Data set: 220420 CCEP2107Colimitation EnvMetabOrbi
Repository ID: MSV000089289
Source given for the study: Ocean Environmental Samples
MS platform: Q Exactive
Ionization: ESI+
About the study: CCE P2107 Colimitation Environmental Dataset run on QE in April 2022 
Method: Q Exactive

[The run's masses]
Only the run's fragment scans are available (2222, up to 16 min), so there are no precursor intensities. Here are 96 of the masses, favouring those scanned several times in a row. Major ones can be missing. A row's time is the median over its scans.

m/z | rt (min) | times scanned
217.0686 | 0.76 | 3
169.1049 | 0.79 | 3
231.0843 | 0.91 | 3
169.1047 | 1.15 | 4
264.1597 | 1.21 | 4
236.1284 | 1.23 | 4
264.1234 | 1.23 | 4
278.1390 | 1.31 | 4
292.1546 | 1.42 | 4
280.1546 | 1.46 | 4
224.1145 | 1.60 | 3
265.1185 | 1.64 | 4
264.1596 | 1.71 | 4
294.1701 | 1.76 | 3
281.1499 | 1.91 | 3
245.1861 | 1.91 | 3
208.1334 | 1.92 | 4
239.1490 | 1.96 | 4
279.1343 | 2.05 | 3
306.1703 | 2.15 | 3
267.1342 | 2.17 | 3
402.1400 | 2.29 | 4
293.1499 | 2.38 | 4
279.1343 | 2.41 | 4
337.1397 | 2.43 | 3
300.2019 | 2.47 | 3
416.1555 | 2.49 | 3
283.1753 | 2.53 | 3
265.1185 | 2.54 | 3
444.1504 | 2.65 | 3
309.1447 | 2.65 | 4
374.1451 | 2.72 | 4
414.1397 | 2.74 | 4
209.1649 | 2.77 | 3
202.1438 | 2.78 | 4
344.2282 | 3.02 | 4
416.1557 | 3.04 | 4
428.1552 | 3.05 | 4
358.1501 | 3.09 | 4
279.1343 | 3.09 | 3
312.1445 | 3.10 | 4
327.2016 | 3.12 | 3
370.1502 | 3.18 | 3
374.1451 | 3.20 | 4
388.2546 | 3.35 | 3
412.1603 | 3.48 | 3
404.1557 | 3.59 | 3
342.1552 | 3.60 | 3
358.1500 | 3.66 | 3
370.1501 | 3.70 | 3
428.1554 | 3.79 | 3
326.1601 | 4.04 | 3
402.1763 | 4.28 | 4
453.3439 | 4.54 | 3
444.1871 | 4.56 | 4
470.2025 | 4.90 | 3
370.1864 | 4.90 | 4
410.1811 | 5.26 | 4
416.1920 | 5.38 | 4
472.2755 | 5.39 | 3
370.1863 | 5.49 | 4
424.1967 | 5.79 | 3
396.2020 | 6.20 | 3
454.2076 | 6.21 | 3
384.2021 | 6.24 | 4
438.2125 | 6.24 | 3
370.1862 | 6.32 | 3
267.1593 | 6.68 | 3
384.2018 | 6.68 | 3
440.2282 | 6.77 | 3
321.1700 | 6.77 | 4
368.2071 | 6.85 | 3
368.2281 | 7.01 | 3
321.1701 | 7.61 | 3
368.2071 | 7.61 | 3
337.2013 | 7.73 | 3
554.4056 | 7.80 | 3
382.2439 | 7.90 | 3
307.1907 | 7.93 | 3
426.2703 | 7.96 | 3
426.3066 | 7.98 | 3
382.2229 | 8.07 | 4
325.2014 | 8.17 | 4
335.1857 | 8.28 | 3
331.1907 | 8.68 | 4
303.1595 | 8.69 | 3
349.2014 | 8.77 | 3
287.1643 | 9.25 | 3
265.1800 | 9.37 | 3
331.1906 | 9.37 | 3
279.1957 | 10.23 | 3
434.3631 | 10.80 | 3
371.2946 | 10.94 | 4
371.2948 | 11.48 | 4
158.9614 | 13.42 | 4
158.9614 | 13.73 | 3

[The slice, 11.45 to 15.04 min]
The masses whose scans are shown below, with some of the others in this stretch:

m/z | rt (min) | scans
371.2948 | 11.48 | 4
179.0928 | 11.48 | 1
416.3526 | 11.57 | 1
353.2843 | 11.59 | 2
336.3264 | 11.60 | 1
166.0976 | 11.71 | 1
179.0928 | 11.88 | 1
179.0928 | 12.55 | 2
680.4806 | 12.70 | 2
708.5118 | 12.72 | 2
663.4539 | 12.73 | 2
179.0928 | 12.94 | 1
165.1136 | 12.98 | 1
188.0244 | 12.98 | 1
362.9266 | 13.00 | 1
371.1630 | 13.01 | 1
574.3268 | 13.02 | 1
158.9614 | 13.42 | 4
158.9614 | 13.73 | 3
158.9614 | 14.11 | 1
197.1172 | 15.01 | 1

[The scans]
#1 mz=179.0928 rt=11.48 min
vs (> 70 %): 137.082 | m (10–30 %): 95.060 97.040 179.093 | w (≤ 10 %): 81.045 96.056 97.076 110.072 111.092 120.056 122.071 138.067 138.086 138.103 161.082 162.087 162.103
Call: The ion is C8H11N4O+. Confidence 1.00.

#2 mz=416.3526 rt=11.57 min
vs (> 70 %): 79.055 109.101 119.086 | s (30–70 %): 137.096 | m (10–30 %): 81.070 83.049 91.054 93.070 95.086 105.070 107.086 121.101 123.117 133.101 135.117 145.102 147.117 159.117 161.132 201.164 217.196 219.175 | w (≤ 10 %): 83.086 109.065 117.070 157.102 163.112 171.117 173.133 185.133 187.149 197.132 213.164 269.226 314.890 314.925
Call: The ion is C27H46NO2+. Confidence 1.00.

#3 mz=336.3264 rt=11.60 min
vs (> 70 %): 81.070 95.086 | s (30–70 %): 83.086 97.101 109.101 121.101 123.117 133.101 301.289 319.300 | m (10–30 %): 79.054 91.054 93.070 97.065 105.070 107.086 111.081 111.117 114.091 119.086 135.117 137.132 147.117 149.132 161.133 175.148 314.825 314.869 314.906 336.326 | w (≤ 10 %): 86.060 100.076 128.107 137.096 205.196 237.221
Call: The ion is C22H42NO+. Confidence 0.99.

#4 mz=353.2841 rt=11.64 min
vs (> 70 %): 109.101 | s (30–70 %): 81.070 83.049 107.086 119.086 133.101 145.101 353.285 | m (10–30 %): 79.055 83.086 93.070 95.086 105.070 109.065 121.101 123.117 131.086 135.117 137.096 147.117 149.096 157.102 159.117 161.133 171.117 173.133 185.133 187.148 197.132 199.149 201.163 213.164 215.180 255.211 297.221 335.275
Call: The ion is C25H37O+. Confidence 1.00. Class: Prenol lipids.

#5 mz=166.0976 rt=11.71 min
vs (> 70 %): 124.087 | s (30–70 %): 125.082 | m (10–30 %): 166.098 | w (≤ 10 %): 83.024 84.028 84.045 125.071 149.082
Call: C8H12N3O+; most likely C8H11N3O as [M+H]+. No structure assigned. Confidence 0.99. Class: Organonitrogen compounds.
Ranked candidates for C8H11N3O [M+H]+:
- N-(2,5-dimethylpyrimidin-4-yl)acetamide, CC(=O)Nc1nc(C)ncc1C (in silico) 8%
- N-(2,6-dimethylpyrimidin-4-yl)acetamide, CC(=O)Nc1cc(C)nc(C)n1 (in silico) 6%
- N-(4,6-dimethylpyrimidin-2-yl)acetamide, CC(=O)Nc1nc(C)cc(C)n1 6%
- other 80%

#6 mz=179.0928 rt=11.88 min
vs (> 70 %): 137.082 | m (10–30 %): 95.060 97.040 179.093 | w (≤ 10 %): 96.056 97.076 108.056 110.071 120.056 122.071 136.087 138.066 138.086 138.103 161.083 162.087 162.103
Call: The ion is C8H11N4O+. Confidence 0.96.

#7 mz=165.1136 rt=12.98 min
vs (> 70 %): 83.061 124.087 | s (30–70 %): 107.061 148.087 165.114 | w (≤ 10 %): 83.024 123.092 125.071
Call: The ion is C8H13N4+. Confidence 1.00.

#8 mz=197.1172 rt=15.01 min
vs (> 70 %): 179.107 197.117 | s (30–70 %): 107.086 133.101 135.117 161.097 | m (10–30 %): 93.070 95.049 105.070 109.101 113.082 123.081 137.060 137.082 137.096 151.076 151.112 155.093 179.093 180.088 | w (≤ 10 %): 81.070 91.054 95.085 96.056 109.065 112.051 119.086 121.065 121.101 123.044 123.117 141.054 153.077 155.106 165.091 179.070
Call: Formula C11H16O3, ion [M+H]+. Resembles Loliolide (CC1(C)CC(O)CC2(C)OC(=O)C=C12) but not peak for peak; possibly an isomer. Belongs to Organoheterocyclic compounds > Benzofurans.

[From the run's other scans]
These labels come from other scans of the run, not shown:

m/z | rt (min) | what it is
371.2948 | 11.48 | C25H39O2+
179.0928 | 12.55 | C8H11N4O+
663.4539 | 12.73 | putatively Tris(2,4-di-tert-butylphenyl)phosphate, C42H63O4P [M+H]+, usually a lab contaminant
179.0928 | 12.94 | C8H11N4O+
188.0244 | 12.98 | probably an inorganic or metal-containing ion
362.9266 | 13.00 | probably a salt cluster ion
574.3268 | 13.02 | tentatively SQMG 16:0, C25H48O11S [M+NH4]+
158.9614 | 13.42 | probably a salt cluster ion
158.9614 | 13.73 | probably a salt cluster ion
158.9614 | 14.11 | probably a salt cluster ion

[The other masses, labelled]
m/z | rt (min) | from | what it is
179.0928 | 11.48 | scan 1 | C8H11N4O+
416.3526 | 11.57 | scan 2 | C27H46NO2+
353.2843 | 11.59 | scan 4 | C25H37O+
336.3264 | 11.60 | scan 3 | C22H42NO+
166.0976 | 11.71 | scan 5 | probably C8H11N3O [M+H]+
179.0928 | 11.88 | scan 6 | C8H11N4O+
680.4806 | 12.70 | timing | probably [M+NH4]+ of the molecule that gives 663.4539 (putatively Tris(2,4-di-tert-butylphenyl)phosphate), usually a lab contaminant
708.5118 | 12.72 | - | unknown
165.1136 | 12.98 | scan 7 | C8H13N4+
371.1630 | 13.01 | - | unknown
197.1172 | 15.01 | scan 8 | tentatively Loliolide or an isomer, C11H16O3 [M+H]+

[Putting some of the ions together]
- At 12.73 min, 2 masses probably come from one molecule, putatively Tris(2,4-di-tert-butylphenyl)phosphate (C42H63O4P), usually a lab contaminant: 663.4539 [M+H]+ and 680.4806 [M+NH4]+.